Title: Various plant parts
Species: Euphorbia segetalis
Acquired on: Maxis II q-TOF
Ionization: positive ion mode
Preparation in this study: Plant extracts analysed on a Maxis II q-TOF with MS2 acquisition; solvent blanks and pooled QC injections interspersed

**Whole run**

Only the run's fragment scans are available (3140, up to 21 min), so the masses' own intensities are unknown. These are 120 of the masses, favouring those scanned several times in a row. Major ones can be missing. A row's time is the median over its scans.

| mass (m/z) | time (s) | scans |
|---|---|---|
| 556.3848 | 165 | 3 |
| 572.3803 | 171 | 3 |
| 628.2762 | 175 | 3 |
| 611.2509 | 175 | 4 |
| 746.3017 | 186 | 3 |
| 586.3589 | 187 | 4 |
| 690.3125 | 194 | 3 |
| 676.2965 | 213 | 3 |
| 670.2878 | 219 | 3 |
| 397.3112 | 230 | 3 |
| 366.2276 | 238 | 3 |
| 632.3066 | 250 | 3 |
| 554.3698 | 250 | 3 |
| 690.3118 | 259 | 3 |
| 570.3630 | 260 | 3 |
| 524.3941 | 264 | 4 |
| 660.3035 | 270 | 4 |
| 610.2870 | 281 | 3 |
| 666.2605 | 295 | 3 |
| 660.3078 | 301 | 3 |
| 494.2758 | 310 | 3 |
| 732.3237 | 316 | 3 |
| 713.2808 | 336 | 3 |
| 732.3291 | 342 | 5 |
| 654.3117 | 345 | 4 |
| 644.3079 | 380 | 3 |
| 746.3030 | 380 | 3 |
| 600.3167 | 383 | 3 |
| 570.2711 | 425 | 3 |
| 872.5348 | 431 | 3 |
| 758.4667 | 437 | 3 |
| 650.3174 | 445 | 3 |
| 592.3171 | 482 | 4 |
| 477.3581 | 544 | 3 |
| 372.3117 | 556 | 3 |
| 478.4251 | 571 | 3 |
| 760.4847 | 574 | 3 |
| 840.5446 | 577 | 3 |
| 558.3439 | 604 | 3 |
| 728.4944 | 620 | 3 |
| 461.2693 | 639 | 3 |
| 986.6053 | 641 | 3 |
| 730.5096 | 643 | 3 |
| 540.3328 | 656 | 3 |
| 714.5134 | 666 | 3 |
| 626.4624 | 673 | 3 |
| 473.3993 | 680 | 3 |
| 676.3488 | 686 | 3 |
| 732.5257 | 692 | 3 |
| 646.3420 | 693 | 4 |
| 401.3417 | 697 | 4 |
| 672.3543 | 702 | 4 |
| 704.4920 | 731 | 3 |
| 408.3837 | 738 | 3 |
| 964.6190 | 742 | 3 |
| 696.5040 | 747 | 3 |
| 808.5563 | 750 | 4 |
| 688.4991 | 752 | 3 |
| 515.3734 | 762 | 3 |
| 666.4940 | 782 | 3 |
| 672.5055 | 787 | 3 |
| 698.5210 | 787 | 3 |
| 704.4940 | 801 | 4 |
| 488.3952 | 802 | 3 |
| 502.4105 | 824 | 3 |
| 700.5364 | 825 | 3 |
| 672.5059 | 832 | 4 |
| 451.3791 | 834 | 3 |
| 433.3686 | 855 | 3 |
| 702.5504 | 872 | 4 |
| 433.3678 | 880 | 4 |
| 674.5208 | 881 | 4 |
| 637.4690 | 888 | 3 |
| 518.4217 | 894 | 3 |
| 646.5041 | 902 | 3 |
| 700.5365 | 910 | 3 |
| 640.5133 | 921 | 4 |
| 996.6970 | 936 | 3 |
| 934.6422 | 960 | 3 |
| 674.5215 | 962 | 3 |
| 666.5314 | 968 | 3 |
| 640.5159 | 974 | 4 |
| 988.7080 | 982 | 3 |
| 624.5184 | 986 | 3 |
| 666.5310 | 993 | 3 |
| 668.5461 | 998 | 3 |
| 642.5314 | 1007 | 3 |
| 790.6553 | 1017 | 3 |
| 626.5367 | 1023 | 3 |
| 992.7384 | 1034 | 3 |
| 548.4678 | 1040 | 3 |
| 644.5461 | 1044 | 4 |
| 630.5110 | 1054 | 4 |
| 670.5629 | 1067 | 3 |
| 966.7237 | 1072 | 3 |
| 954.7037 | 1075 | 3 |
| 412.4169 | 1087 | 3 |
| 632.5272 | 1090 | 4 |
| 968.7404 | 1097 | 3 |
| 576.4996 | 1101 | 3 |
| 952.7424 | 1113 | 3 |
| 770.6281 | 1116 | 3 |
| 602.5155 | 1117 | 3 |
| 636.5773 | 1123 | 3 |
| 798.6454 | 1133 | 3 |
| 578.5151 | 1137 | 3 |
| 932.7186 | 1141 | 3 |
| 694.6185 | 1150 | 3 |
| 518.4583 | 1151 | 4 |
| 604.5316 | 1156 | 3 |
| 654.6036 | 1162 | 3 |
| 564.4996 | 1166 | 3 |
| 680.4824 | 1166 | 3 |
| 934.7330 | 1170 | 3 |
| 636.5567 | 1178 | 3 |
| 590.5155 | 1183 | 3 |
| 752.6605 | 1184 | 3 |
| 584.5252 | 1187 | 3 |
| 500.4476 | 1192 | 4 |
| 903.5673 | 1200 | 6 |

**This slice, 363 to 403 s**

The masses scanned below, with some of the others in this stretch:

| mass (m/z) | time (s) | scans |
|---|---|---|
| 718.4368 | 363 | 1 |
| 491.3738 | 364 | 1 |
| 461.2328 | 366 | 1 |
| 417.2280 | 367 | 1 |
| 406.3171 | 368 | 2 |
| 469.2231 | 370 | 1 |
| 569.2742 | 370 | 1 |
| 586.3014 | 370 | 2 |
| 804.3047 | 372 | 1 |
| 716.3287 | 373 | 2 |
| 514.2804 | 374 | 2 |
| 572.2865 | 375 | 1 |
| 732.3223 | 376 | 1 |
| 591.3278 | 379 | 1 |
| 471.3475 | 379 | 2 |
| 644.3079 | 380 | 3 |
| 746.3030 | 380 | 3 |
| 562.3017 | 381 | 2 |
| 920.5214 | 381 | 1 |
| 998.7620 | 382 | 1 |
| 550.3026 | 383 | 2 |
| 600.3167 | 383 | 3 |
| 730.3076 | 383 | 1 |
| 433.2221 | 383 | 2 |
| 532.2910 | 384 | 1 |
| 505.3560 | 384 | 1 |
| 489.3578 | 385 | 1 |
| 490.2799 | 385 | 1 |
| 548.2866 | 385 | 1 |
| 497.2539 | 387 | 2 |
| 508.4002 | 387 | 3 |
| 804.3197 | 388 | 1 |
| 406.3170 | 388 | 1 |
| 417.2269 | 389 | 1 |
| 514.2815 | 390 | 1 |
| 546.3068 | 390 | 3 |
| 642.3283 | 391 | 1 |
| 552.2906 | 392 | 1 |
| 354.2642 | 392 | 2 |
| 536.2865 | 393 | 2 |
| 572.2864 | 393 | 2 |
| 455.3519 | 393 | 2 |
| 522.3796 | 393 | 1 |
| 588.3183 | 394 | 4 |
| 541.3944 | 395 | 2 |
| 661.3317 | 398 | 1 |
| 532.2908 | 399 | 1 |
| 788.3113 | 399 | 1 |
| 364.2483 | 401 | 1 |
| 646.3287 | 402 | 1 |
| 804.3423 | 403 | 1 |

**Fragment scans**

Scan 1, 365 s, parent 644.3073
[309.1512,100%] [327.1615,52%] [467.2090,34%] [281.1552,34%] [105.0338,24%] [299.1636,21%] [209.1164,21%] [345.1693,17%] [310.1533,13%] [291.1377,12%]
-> Ion formula C34H46NO11+; adduct and structure open.
Annotated peaks:
  105.0338 C7H5O+
  209.1164 C12H17O3+
  291.1377 C20H19O2+
  299.1636 C19H23O3+
  309.1512 C23H19N+•
  327.1615 C23H21NO+•
  345.1693 C20H25O5+

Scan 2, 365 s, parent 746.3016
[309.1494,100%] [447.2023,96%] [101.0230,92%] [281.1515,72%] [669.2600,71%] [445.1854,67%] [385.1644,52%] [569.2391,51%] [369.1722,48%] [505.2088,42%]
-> Ion formula C37H48NO15+; adduct and structure open.
Annotated peaks:
  101.0230 C4H5O3+
  309.1494 C23H19N+•
  369.1722 C25H23NO2+•
  385.1644 C22H25O6+
  445.1854 C24H29O8+
  505.2088 C29H31NO7+•
  669.2600 C31H43NO15+•

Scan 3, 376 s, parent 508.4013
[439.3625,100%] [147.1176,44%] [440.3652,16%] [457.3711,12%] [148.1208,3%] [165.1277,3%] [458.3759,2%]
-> Ion formula C30H54NO5+; adduct and structure open. This scan alone may not settle the call.

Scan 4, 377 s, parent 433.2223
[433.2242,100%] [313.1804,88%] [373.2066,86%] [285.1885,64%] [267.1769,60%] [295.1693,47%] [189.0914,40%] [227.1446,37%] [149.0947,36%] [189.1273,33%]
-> Not annotated.

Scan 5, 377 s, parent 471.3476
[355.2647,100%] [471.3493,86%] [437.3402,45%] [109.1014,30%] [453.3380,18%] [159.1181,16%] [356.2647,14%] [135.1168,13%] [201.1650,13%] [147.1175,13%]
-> Low-mass fragments fit 135.1168 C10H15+, 109.1014 C8H13+.

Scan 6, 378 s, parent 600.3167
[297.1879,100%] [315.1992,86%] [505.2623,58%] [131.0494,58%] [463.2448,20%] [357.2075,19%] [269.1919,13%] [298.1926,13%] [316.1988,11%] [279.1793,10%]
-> C33H46NO9+; most likely C33H42O9 as [M+NH4]+. No structure assigned.

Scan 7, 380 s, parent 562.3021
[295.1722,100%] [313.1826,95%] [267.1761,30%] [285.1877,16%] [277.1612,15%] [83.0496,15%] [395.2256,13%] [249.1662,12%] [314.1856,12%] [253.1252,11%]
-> Low-mass fragments fit 83.0496 C5H7O+.

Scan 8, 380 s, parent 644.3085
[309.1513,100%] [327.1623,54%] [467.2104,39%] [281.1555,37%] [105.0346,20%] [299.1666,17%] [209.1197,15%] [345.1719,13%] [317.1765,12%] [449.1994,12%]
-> Ion formula C34H46NO11+; adduct and structure open.
Annotated peaks:
  209.1197 C15H15N+•
  299.1666 C22H21N+•
  309.1513 C23H19N+•
  317.1765 C22H23NO+•
  327.1623 C23H21NO+•
  345.1719 C23H23NO2+•
  449.1994 C20H33O11+

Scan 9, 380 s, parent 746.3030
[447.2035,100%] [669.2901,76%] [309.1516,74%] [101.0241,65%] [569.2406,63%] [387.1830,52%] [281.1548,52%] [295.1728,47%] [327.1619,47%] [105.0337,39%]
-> Ion formula C37H48NO15+; adduct and structure open.
Annotated peaks:
  105.0337 C7H5O+
  309.1516 C23H19N+•
  327.1619 C23H21NO+•
  387.1830 C25H25NO3+•
  447.2035 C27H29NO5+•
  569.2406 C24H41O15+
  669.2901 C36H45O12+ loss of CH3NO3

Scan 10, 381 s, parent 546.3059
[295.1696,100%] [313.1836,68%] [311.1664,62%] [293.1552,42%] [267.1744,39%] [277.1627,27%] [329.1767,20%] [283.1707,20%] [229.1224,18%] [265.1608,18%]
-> C30H44NO8+; most likely C30H40O8 as [M+NH4]+. No structure assigned. Likely class: Prenol lipids.
Annotated peaks:
  229.1224 C15H17O2+
  267.1744 C19H23O+
  277.1627 C13H25O6+
  295.1696 C20H23O2+
  313.1836 C13H29O8+

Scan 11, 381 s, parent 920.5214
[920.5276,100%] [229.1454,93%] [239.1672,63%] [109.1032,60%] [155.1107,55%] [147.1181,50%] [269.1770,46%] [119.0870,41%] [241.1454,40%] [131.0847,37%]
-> Low-mass fragments fit 131.0847 C10H11+.

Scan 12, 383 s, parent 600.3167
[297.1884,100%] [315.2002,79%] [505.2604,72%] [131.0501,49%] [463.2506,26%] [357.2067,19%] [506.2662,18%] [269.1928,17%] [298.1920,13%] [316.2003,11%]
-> Ion formula C33H46NO9+; adduct and structure open.

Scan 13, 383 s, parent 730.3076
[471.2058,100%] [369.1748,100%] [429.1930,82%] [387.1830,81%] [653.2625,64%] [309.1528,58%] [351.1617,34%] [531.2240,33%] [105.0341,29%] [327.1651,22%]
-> Ion formula C37H48NO14+; adduct and structure open.
Annotated peaks:
  105.0341 C7H5O+
  309.1528 C13H25O8+
  327.1651 C13H27O9+
  351.1617 C25H21NO+•
  369.1748 C15H29O10+
  387.1830 C25H25NO3+•
  429.1930 C27H27NO4+•
  471.2058 C19H35O13+
  531.2240 C31H33NO7+•

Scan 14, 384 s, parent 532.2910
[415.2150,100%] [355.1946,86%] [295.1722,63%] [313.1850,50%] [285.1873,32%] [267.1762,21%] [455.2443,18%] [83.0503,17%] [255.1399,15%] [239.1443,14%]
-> Best ion formula, uncertain: C29H42NO8+. This ion alone may not settle the call.

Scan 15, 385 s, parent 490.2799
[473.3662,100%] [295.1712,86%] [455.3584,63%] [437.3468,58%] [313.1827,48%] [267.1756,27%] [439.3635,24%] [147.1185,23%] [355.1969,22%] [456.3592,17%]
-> Ion formula C27H40NO7+; adduct and structure open. Some main peaks are unassigned, so the spectrum may be mixed.

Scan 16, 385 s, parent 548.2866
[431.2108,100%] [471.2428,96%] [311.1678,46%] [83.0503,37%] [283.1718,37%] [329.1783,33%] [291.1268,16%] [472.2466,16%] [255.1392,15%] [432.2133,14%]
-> Ion formula C29H42NO9+; adduct and structure open.

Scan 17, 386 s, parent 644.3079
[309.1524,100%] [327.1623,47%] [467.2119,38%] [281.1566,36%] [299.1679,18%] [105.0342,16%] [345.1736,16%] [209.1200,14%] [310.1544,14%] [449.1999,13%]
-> Ion formula C34H46NO11+; adduct and structure open.
Annotated peaks:
  105.0342 C7H5O+
  209.1200 C15H15N+•
  299.1679 C12H27O8+
  309.1524 C13H25O8+
  327.1623 C23H21NO+•
  345.1736 C13H29O10+
  449.1999 C20H33O11+
  467.2119 C23H33NO9+•

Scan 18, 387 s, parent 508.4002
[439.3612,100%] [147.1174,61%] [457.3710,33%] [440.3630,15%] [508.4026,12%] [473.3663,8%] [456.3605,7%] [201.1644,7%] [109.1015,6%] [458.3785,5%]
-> Ion formula C30H54NO5+; adduct and structure open. This scan alone may not settle the call.

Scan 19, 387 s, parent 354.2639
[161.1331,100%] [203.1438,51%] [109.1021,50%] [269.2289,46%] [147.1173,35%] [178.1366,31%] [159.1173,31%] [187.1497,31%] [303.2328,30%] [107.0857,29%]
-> Best ion formula, uncertain: C20H36NO4+.

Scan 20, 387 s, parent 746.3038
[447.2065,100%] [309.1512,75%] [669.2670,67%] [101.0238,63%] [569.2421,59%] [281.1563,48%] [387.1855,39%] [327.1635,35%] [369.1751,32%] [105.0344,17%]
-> Ion formula C37H48NO15+; adduct and structure open.
Annotated peaks:
  101.0238 C4H5O3+
  309.1512 C23H19N+•
  327.1635 C13H27O9+
  369.1751 C15H29O10+
  387.1855 C15H31O11+
  447.2065 C17H35O13+
  569.2421 C24H41O15+

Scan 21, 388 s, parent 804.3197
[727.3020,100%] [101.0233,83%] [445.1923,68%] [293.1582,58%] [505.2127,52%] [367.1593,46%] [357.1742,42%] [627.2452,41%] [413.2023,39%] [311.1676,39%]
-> Low-mass fragments fit 101.0233 C4H5O3+.

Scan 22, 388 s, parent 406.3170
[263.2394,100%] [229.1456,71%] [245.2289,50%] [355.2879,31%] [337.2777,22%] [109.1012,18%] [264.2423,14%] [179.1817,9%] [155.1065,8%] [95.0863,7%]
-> Low-mass fragments fit 155.1065 C9H15O2+, 109.1012 C8H13+.

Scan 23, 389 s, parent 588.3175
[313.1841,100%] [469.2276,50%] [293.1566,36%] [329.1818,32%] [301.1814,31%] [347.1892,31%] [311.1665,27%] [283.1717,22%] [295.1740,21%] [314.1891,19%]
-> Formula candidates: C27H51NNaO9S+, score 0.21.

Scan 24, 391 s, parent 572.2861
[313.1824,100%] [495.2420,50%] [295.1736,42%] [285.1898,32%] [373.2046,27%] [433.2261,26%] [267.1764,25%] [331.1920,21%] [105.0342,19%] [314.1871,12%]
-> Ion formula C31H42NO9+; adduct and structure open.
Annotated peaks:
  105.0342 C7H5O+
  295.1736 C13H27O7+
  313.1824 C23H23N+•
  331.1920 C23H25NO+•
  373.2046 C25H27NO2+•

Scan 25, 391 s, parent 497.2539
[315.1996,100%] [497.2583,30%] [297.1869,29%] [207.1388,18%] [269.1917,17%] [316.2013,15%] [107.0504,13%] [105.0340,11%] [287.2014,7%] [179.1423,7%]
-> Best ion formula, uncertain: C29H37O7+. This scan alone may not settle the call.

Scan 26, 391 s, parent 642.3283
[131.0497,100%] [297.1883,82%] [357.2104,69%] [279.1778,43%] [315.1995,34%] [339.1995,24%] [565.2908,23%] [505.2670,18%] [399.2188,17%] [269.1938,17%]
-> C35H48NO10+; most likely C35H44O10 as [M+NH4]+. No structure assigned. This scan alone may not settle the call.
Annotated peaks:
  131.0497 C9H7O+
  339.1995 C15H31O8+
  357.2104 C15H33O9+
  399.2188 C27H29NO2+•
  505.2670 C27H39NO8+•

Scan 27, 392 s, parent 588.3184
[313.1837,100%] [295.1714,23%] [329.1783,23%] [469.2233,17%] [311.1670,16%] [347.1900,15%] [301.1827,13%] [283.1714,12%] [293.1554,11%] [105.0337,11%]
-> Formula candidates: C27H51NNaO9S+, score 0.21.

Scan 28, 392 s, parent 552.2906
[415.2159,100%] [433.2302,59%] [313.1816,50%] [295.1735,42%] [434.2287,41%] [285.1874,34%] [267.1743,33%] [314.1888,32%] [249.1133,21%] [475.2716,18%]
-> Unassigned.

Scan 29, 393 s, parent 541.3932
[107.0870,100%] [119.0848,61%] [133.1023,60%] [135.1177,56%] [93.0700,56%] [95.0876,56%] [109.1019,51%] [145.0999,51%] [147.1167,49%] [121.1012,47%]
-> Ion formula C30H54NO7+; adduct and structure open. What was isolated is the M+1 isotope of that ion.

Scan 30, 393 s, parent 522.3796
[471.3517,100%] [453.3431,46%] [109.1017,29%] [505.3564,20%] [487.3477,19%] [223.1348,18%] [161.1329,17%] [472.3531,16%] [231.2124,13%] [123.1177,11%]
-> Ion formula C30H52NO6+; adduct and structure open. This scan alone may not settle the call.

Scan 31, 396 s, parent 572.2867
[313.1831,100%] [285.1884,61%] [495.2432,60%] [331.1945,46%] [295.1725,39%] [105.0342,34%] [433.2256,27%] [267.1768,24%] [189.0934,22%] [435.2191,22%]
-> Best ion formula, uncertain: C31H42NO9+.

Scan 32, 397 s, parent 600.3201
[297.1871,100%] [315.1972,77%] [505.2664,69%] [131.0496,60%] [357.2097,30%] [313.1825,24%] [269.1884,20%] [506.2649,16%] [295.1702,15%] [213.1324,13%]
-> Ion formula C33H46NO9+; adduct and structure open.
Annotated peaks:
  131.0496 C9H7O+
  269.1884 C19H25O+
  313.1825 C23H23N+•
  315.1972 C23H25N+•
  357.2097 C15H33O9+
  505.2664 C27H39NO8+•
  506.2649 C31H38O6+•

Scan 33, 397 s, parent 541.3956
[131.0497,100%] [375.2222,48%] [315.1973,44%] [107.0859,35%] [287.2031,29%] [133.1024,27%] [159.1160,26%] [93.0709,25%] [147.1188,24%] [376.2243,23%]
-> Low-mass fragments fit 159.1160 C12H15+, 107.0859 C8H11+.

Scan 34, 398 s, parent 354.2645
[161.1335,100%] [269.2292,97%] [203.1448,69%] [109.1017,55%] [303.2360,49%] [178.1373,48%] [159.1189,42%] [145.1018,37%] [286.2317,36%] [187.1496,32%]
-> Best ion formula, uncertain: C20H36NO4+.

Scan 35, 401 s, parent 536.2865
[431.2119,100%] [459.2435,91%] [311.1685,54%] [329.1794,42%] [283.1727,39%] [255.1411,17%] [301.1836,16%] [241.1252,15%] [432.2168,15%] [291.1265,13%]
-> Ion formula C28H42NO9+; adduct and structure open.
Annotated peaks:
  311.1685 C13H27O8+
  329.1794 C13H29O9+
  431.2119 C20H33NO9+•
  459.2435 C22H37NO9+•

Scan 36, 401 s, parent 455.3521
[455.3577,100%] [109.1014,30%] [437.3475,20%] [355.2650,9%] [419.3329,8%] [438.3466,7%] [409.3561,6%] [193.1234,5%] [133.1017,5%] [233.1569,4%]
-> Low-mass fragments fit 109.1014 C8H13+.

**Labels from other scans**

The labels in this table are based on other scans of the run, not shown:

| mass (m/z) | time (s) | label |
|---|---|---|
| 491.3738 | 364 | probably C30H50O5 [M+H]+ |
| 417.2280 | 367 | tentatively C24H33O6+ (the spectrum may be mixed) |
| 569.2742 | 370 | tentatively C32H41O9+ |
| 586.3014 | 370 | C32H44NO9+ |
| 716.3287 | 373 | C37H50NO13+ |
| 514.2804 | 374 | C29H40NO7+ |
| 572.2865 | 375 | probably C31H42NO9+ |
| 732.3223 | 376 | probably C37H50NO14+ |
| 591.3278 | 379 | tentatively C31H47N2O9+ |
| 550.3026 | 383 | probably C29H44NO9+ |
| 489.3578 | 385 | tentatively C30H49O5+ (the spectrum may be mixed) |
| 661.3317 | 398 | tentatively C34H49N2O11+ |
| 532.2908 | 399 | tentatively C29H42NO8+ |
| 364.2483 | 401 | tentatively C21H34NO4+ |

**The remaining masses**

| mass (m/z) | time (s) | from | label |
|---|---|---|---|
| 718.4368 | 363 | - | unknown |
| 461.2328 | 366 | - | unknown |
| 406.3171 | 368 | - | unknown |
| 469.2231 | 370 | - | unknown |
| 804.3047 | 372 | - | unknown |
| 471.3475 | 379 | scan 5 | unknown |
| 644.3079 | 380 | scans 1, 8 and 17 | C34H46NO11+ |
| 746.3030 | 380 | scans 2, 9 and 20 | C37H48NO15+ |
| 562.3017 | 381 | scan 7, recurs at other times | unknown (perhaps background, or a peak's tail) |
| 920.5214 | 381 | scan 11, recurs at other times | unknown (perhaps background, or a peak's tail) |
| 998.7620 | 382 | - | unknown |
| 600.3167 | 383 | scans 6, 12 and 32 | probably C33H42O9 [M+NH4]+ |
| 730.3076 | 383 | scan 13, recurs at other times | C37H48NO14+ (perhaps background, or a peak's tail) |
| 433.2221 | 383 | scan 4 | unknown |
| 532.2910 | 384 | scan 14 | tentatively C29H42NO8+ |
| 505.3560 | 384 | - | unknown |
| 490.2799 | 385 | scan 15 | probably C27H40NO7+ (the spectrum may be mixed) |
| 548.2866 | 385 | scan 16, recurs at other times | probably C29H42NO9+ (perhaps background, or a peak's tail) |
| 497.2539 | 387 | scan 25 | tentatively C29H37O7+ |
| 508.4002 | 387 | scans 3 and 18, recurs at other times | probably C30H54NO5+ (perhaps background, or a peak's tail) |
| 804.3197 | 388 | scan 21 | unknown |
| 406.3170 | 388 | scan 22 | unknown |
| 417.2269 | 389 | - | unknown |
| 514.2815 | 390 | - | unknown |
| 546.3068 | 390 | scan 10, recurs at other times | probably C30H40O8 [M+NH4]+ (perhaps background, or a peak's tail) |
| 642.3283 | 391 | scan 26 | probably C35H44O10 [M+NH4]+ |
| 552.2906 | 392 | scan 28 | unknown |
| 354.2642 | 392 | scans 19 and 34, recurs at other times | tentatively C20H36NO4+ (perhaps background, or a peak's tail) |
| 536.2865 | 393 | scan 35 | C28H42NO9+ |
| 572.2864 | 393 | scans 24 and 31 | C31H42NO9+ |
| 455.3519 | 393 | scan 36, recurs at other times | unknown (perhaps background, or a peak's tail) |
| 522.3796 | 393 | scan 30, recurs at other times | probably C30H52NO6+ (perhaps background, or a peak's tail) |
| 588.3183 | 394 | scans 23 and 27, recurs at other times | unknown (perhaps background, or a peak's tail) |
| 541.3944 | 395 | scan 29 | perhaps an isotope peak of C30H54NO7+ |
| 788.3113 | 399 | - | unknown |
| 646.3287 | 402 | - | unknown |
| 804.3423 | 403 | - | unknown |